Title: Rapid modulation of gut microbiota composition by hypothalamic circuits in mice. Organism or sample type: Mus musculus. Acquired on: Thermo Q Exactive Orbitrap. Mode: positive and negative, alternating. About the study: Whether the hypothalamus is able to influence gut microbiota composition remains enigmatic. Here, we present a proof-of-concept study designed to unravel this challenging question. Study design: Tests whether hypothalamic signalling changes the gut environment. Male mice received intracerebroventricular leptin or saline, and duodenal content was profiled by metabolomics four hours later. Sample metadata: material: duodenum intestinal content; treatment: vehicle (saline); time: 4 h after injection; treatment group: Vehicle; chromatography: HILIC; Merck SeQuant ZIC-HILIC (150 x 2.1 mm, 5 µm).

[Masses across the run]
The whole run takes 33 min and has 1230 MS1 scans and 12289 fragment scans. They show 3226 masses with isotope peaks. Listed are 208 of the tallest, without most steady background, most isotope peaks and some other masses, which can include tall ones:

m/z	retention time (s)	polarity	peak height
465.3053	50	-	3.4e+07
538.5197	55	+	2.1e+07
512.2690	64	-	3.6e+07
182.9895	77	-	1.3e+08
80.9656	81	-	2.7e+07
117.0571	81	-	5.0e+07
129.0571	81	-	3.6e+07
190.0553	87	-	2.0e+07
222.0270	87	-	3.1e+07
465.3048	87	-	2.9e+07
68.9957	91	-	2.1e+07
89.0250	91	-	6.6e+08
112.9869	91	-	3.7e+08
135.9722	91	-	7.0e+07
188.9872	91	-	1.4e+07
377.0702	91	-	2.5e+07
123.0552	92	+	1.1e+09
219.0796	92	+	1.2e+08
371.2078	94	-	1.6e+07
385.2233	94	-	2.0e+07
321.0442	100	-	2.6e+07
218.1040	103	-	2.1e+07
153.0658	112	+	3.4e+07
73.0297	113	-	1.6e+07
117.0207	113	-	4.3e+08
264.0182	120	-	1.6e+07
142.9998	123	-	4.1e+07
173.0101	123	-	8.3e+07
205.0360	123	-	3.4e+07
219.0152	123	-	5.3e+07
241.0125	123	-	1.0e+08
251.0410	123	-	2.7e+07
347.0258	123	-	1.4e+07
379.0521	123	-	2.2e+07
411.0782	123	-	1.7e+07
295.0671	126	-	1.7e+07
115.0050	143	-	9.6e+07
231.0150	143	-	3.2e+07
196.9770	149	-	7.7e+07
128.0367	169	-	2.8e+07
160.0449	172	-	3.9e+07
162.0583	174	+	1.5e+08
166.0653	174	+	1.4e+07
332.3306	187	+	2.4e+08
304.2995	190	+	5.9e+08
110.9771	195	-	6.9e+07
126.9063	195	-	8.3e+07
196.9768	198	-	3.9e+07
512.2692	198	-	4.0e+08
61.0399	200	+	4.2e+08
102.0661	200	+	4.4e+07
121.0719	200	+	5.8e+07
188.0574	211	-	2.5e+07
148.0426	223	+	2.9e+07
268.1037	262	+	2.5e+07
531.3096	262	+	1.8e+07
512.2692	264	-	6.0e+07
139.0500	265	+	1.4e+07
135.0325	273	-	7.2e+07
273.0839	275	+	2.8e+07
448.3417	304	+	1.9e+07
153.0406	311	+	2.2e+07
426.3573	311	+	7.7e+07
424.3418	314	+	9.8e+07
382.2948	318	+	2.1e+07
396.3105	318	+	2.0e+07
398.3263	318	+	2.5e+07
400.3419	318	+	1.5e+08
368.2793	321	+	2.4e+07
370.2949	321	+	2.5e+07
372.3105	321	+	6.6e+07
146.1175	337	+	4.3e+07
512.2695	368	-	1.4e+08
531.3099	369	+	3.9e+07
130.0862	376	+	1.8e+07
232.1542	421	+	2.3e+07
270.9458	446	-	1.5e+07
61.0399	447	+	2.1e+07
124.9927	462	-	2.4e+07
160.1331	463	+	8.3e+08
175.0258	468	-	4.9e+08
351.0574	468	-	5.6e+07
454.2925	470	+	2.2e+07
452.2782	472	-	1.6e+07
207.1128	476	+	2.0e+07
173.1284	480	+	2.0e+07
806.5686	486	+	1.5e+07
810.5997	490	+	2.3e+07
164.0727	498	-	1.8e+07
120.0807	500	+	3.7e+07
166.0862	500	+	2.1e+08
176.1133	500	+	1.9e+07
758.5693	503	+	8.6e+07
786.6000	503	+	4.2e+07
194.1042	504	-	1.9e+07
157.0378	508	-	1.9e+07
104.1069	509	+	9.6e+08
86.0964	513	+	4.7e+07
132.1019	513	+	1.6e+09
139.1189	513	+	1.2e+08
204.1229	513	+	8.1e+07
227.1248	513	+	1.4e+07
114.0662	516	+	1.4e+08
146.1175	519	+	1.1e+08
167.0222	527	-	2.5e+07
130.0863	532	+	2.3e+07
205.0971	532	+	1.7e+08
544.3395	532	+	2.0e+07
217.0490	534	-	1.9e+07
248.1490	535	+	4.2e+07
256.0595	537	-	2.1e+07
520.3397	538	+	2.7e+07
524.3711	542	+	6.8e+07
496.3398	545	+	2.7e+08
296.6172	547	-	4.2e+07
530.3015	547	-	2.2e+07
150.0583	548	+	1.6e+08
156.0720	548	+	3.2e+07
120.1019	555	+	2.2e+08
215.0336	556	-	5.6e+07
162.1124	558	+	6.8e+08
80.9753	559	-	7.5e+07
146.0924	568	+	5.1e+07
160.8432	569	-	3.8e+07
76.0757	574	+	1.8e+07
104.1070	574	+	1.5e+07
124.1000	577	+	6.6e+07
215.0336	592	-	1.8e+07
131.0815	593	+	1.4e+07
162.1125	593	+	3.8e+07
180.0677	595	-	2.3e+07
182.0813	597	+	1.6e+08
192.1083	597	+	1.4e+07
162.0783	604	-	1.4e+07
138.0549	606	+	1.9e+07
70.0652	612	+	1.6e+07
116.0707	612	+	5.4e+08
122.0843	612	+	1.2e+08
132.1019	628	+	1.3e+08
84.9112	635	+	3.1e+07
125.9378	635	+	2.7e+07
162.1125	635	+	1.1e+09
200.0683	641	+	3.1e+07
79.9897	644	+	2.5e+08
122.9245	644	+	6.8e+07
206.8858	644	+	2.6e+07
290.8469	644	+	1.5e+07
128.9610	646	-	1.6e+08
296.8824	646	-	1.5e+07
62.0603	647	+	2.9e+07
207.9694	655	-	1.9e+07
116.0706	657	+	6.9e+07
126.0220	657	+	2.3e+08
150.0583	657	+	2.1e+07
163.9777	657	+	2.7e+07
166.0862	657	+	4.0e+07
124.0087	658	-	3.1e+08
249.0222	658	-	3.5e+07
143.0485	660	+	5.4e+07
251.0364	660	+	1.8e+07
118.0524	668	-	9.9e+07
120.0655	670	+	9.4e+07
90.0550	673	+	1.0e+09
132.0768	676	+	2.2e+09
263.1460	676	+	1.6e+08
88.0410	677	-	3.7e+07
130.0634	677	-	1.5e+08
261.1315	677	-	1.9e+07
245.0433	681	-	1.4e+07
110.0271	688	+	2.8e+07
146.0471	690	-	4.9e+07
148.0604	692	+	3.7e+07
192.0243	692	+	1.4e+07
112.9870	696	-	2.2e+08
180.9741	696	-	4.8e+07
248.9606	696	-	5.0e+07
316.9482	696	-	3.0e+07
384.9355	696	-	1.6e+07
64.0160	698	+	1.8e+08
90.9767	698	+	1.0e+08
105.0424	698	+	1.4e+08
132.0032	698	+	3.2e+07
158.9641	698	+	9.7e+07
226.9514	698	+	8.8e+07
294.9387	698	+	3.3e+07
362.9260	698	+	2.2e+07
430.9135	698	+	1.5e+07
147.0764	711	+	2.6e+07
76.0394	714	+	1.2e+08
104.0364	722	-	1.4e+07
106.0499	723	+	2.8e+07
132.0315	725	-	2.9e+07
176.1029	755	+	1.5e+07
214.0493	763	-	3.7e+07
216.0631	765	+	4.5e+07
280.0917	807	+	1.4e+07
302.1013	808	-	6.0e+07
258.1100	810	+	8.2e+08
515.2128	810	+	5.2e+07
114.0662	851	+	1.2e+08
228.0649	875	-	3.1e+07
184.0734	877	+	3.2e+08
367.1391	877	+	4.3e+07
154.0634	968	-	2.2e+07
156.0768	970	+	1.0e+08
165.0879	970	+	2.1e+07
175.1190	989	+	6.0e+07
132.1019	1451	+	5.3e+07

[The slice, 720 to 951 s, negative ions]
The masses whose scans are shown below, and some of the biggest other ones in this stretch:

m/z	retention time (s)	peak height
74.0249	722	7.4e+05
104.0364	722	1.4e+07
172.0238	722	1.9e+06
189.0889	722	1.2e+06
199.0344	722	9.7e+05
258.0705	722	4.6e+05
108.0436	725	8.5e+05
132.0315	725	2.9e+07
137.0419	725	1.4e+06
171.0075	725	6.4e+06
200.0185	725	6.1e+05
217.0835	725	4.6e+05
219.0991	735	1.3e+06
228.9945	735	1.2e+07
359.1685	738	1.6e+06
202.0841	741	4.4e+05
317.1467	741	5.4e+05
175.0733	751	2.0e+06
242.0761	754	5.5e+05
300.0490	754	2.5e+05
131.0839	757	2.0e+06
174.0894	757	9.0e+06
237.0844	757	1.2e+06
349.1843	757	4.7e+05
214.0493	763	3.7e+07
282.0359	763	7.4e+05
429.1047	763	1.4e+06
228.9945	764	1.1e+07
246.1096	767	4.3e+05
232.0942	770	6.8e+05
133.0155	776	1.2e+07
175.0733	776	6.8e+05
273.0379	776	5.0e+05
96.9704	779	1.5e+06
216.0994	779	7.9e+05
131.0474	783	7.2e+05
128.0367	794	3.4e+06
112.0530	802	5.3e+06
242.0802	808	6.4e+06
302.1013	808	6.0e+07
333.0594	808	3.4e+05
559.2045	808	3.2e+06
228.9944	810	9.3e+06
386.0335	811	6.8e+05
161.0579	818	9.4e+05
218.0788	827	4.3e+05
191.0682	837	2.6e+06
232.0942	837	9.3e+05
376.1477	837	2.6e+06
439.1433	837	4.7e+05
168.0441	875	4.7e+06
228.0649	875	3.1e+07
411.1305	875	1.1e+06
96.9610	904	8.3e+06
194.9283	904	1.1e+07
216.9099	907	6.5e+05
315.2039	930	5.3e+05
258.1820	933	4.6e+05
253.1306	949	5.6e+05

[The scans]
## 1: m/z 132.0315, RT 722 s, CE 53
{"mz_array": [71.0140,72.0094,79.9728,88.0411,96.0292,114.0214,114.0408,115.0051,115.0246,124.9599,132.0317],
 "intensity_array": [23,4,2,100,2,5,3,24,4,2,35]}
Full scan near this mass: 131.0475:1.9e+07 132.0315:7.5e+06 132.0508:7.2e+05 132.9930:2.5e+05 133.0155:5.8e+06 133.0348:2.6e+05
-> Losses from the precursor: NH3 to 115.0051, CO2 to 88.0411. Fragments with one fitting formula: 71.0140 C3H3O2-. No formula scored well. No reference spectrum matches.

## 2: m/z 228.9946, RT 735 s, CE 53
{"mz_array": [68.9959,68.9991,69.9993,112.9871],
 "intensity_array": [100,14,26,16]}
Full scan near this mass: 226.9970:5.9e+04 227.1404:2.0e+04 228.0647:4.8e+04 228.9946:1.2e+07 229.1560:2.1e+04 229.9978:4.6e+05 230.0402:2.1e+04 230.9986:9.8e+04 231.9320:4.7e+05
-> Best ion formula, uncertain: C4H3F6O4-. This scan alone may not settle the call. (p = 0.82).
Annotated peaks: 68.9959 CF3-

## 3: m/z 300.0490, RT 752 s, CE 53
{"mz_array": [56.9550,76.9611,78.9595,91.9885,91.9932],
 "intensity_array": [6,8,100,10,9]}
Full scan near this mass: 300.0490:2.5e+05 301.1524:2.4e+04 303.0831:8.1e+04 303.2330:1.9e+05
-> Ion C8H15NO9P-, likely [M-H]- of C8H16NO9P; structure open. (p = 0.92).
Annotated peaks: 78.9595 O3P-
Possible structures for C8H16NO9P [M-H]- (probability): N-Acetyl-glucosamine 1-phosphate, CC(=O)NC1C(OP(=O)(O)O)OC(CO)C(O)C1O 34% | other 66%

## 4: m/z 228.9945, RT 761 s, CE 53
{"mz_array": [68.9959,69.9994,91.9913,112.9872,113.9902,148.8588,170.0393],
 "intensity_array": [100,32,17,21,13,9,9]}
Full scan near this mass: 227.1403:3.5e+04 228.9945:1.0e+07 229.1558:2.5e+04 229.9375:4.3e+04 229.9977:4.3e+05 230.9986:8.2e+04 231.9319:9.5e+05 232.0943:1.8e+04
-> Best ion formula, uncertain: C4H3F6O4-. This scan alone may not settle the call. (p = 0.80).
Annotated peaks: 68.9959 CF3-

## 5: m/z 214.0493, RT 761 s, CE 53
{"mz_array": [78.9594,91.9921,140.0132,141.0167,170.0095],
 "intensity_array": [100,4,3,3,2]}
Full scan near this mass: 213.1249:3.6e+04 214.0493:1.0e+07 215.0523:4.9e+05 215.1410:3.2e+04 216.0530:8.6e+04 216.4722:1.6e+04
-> [M-H]- of C5H14NO6P, probably glycerol-3-phosphoethanolamine, NCCOP(=O)(O)OCC(O)CO. (p = 0.75).
Annotated peaks: 78.9594 O3P- metaphosphate
Possible structures for C5H14NO6P [M-H]- (probability): glycerol-3-phosphoethanolamine, NCCOP(=O)(O)OCC(O)CO 75% | NCCOP(=O)(O)OC(CO)CO (in silico) 3% | other 22%

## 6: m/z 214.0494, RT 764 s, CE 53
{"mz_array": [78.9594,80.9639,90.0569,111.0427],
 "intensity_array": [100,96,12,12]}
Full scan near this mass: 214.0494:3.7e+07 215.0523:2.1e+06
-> Tentatively glycerol-3-phosphoethanolamine, NCCOP(=O)(O)OCC(O)CO (C5H14NO6P, [M-H]-). This scan alone may not settle the call. (p = 0.58).
Annotated peaks: 90.0569 C3H8NO2- | 78.9594 O3P-
Possible structures for C5H14NO6P [M-H]- (probability): glycerol-3-phosphoethanolamine, NCCOP(=O)(O)OCC(O)CO 58% | other 42%

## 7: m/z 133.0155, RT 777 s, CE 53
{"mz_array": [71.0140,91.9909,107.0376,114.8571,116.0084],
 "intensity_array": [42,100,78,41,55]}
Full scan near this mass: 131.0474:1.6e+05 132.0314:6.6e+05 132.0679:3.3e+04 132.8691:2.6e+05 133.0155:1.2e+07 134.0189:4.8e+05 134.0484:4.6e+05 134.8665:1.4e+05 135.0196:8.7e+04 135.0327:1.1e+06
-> Best ion formula, uncertain: C5HN4O-. This scan alone may not settle the call. Much of the strong signal is not assigned to this ion.

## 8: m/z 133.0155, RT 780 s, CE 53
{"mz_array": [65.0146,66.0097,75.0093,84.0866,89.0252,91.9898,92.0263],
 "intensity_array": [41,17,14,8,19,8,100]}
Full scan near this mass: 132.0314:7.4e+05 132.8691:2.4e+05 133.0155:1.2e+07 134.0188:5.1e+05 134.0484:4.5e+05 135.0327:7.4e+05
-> Best ion formula, uncertain: C5HN4O-. Much of the strong signal is not assigned to this ion.

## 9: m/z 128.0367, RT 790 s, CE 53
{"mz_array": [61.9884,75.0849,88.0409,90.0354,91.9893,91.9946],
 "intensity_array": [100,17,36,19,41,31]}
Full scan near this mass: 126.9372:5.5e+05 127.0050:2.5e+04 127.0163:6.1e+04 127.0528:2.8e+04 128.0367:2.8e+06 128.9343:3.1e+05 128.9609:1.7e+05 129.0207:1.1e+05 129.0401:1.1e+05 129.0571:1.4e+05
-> Fragments with one fitting formula: 90.0354 C6H4N-, 88.0409 C3H6NO2-. No formula scored well. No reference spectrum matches.

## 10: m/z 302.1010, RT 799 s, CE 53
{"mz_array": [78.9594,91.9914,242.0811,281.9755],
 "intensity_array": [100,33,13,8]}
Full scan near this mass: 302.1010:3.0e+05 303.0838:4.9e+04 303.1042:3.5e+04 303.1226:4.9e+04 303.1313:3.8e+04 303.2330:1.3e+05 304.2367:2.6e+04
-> Tentatively Glycero-3-phosphocholine, C[N+](C)(C)CCOP(=O)([O-])OCC(O)CO (C8H20NO6P, [M+HCOO]-). (p = 0.64).
Annotated peaks: 242.0811 C7H17NO6P- loss of C2H4O2 | 78.9594 O3P-
Possible structures (probability): Glycero-3-phosphocholine, C[N+](C)(C)CCOP(=O)([O-])OCC(O)CO as [M+HCOO]- 64% | CN(C)CCOP(=O)(O)OCC(O)CO as [M+CH3COO]- 4% | beta-glycerylphosphocholine, C[N+](C)(C)CCOP(=O)([O-])OC(CO)CO as [M+HCOO]- 3% | other 29%

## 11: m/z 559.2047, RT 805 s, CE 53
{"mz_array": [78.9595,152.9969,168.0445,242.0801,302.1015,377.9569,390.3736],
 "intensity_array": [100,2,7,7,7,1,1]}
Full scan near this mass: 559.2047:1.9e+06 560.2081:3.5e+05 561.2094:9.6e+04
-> Level 4: C18H37N6O10P2-.
Annotated peaks: 242.0801 C7H17NO6P- | 78.9595 O3P-

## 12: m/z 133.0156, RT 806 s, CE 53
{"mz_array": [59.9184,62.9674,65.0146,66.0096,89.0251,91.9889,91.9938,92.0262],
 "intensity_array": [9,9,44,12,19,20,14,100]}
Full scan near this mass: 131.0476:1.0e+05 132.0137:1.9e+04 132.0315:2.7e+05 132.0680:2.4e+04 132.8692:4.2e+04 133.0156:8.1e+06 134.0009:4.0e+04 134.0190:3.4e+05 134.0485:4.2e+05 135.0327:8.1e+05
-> Best ion formula, uncertain: C5HN4O-. Much of the strong signal is not assigned to this ion.

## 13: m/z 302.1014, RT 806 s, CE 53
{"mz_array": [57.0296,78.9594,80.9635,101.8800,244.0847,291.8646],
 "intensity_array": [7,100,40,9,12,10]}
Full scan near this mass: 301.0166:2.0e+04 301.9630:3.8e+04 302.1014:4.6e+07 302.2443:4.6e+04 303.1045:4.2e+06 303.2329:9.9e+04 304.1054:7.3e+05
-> Best ion formula, uncertain: C9H21NO8P-. Another ion of the same compound would help confirm this. (p = 0.71).
Annotated peaks: 78.9594 O3P-

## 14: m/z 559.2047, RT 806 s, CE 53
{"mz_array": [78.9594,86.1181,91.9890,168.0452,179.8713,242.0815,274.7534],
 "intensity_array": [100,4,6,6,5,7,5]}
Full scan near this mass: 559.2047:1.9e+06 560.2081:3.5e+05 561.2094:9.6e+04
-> No formula scored well. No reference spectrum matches.

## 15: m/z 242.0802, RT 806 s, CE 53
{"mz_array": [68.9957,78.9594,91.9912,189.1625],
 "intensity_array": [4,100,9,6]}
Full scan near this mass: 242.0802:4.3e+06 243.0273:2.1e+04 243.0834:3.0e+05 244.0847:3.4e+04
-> Comes out with scan 10, which has this ion among its fragments, so it may be a piece broken off in the ion source. From this scan alone: Ion C7H17NO6P-, likely [M-H]- of C7H18NO6P; structure open. (p = 0.91). Class: Organic phosphoric acids and derivatives. This scan alone may not settle the call.
Annotated peaks: 78.9594 O3P-

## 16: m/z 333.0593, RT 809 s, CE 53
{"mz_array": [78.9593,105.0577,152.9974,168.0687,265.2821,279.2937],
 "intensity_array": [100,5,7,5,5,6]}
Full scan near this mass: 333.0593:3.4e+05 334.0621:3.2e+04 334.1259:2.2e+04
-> Composition C9H18O11P-; not identified further. (p = 0.91).
Annotated peaks: 78.9593 O3P-
Possible structures for C9H19O11P [M-H]- (probability): Glycerylphosphoinositol, O=P(O)(OCC(O)CO)OC1C(O)C(O)C(O)C(O)C1O 17% | O=P(O)(O)OCC(CO)OC1OC(CO)C(O)C(O)C1O 5% | 1-galactosyl-glycerol 3-phosphate, O=P(O)(O)OCC(O)COC1OC(CO)C(O)C(O)C1O 4% | other 74%

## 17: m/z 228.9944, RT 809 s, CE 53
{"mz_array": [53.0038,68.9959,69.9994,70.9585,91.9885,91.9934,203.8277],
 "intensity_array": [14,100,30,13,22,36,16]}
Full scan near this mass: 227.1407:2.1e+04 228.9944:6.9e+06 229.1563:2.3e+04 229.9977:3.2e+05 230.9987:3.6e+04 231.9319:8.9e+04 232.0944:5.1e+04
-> Best ion formula, uncertain: C4H3F6O4-. This scan alone may not settle the call. Much of the strong signal is not assigned to this ion.

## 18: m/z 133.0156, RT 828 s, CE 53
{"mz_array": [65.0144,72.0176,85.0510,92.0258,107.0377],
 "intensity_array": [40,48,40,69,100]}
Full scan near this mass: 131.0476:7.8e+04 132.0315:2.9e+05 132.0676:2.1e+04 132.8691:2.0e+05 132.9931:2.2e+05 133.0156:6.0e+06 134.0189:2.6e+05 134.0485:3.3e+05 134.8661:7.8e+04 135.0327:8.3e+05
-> Best ion formula, uncertain: C5HN4O-. This scan alone may not settle the call. Much of the strong signal is not assigned to this ion.

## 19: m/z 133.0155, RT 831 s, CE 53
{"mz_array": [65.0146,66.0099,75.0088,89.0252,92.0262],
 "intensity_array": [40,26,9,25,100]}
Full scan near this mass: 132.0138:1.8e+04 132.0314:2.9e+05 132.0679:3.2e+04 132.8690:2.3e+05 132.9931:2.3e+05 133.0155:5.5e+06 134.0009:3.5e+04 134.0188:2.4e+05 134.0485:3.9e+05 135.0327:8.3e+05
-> Best ion formula, uncertain: C5HN4O-. Much of the strong signal is not assigned to this ion.

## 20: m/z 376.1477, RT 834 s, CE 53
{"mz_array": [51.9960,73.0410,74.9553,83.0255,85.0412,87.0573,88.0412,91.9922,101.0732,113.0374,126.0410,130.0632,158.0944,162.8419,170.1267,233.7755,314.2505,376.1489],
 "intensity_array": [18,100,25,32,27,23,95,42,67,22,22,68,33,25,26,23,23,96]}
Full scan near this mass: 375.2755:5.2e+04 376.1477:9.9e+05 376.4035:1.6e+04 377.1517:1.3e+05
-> Fragments with one fitting formula: 85.0412 C3H5N2O-, 83.0255 C3H3N2O-, 73.0410 C2H5N2O-. No formula scored well. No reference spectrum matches.

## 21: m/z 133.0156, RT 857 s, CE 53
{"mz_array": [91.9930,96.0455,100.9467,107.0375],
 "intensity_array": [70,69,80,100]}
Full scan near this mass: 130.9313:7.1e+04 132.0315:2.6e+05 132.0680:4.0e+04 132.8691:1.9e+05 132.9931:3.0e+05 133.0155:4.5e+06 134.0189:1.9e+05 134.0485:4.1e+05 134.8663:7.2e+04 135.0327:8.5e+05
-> Best ion formula, uncertain: C5HN4O-. This scan alone may not settle the call. Much of the strong signal is not assigned to this ion.

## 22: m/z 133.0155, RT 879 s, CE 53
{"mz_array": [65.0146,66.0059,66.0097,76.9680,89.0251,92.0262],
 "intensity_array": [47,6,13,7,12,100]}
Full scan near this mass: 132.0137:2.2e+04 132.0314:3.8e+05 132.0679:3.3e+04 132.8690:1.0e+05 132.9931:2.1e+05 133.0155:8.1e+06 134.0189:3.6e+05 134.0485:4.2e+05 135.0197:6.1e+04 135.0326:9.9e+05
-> Best ion formula, uncertain: C5HN4O-. Much of the strong signal is not assigned to this ion.

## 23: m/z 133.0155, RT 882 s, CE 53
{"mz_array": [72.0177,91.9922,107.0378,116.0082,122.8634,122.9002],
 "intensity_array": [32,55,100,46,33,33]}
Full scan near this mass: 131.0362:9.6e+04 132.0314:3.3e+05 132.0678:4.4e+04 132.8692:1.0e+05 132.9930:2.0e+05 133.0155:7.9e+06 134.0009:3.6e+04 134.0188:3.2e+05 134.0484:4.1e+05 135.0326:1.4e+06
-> Best ion formula, uncertain: C5HN4O-. This scan alone may not settle the call. Much of the strong signal is not assigned to this ion.

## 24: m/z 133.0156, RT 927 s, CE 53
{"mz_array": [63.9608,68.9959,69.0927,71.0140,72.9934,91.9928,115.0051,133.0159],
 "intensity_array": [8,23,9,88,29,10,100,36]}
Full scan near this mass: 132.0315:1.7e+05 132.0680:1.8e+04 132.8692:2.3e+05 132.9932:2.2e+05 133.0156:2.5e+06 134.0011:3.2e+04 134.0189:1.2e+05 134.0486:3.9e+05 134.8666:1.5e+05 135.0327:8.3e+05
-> Best ion formula, uncertain: C5HN4O-. This scan alone may not settle the call.

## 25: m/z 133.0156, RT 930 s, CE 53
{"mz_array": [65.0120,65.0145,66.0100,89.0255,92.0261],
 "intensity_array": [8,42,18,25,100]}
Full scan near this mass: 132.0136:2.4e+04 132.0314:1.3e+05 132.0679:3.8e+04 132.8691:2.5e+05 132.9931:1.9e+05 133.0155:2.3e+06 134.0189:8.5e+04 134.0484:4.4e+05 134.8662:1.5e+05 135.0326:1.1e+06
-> Best ion formula, uncertain: C5HN4O-. This scan alone may not settle the call. Much of the strong signal is not assigned to this ion.

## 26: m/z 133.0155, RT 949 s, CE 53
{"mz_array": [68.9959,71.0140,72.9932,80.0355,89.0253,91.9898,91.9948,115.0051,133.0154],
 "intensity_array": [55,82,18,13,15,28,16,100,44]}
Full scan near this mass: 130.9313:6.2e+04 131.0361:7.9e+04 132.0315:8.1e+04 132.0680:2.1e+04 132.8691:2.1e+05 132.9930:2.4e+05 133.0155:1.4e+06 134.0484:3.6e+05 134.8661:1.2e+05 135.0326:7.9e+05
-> Best ion formula, uncertain: C5HN4O-. This scan alone may not settle the call.

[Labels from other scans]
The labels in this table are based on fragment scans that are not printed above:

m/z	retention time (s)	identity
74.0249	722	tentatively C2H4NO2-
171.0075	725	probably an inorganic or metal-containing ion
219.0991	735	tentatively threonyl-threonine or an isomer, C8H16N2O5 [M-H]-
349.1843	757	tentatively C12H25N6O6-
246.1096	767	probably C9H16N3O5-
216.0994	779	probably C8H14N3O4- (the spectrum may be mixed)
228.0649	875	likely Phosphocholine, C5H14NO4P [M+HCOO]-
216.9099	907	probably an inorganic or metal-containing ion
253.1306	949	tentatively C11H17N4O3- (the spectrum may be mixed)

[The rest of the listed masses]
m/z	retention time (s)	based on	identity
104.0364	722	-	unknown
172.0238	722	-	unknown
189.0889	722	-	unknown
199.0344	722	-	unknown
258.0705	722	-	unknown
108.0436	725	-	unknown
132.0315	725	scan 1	unknown
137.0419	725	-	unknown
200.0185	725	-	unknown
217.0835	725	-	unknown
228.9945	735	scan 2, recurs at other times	tentatively C4H3F6O4- (perhaps background, or a peak's tail)
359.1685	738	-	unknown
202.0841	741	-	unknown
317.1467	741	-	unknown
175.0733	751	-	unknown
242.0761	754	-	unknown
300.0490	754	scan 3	probably C8H16NO9P [M-H]-
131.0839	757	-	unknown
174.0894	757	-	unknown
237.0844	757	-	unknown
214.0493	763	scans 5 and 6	likely glycerol-3-phosphoethanolamine, C5H14NO6P [M-H]-
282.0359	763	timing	probably [M-H+HCOONa]- of the molecule that gives 214.0493 (likely glycerol-3-phosphoethanolamine)
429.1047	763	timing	probably [2M-H]- of the molecule that gives 214.0493 (likely glycerol-3-phosphoethanolamine)
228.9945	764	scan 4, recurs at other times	tentatively C4H3F6O4- (perhaps background, or a peak's tail)
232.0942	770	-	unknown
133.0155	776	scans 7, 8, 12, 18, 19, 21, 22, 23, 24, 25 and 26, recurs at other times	tentatively C5HN4O- (the spectrum may be mixed) (perhaps background, or a peak's tail)
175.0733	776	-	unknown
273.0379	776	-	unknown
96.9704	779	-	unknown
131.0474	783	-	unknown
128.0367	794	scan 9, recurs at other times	unknown (perhaps background, or a peak's tail)
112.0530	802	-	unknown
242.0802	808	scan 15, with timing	C7H17NO6P-, probably an in-source fragment of the molecule that gives 302.1013 (tentatively Glycero-3-phosphocholine)
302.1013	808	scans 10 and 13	tentatively Glycero-3-phosphocholine, C8H20NO6P [M+HCOO]-
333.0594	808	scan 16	C9H18O11P-
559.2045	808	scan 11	C18H37N6O10P2-
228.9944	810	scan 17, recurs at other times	tentatively C4H3F6O4- (the spectrum may be mixed) (perhaps background, or a peak's tail)
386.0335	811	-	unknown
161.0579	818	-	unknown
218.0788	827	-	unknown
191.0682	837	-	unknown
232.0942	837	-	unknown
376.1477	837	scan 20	unknown
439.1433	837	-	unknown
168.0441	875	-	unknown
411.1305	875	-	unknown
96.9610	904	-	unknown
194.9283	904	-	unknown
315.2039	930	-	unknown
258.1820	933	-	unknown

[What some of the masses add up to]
- At 763 s, 3 masses probably come from one molecule, likely glycerol-3-phosphoethanolamine (C5H14NO6P): 214.0493 [M-H]-, 282.0359 [M-H+HCOONa]- and 429.1047 [2M-H]-.
- At 808 s, 2 masses probably come from one molecule, tentatively Glycero-3-phosphocholine (C8H20NO6P): 302.1013 [M+HCOO]- and 242.0802 fragment.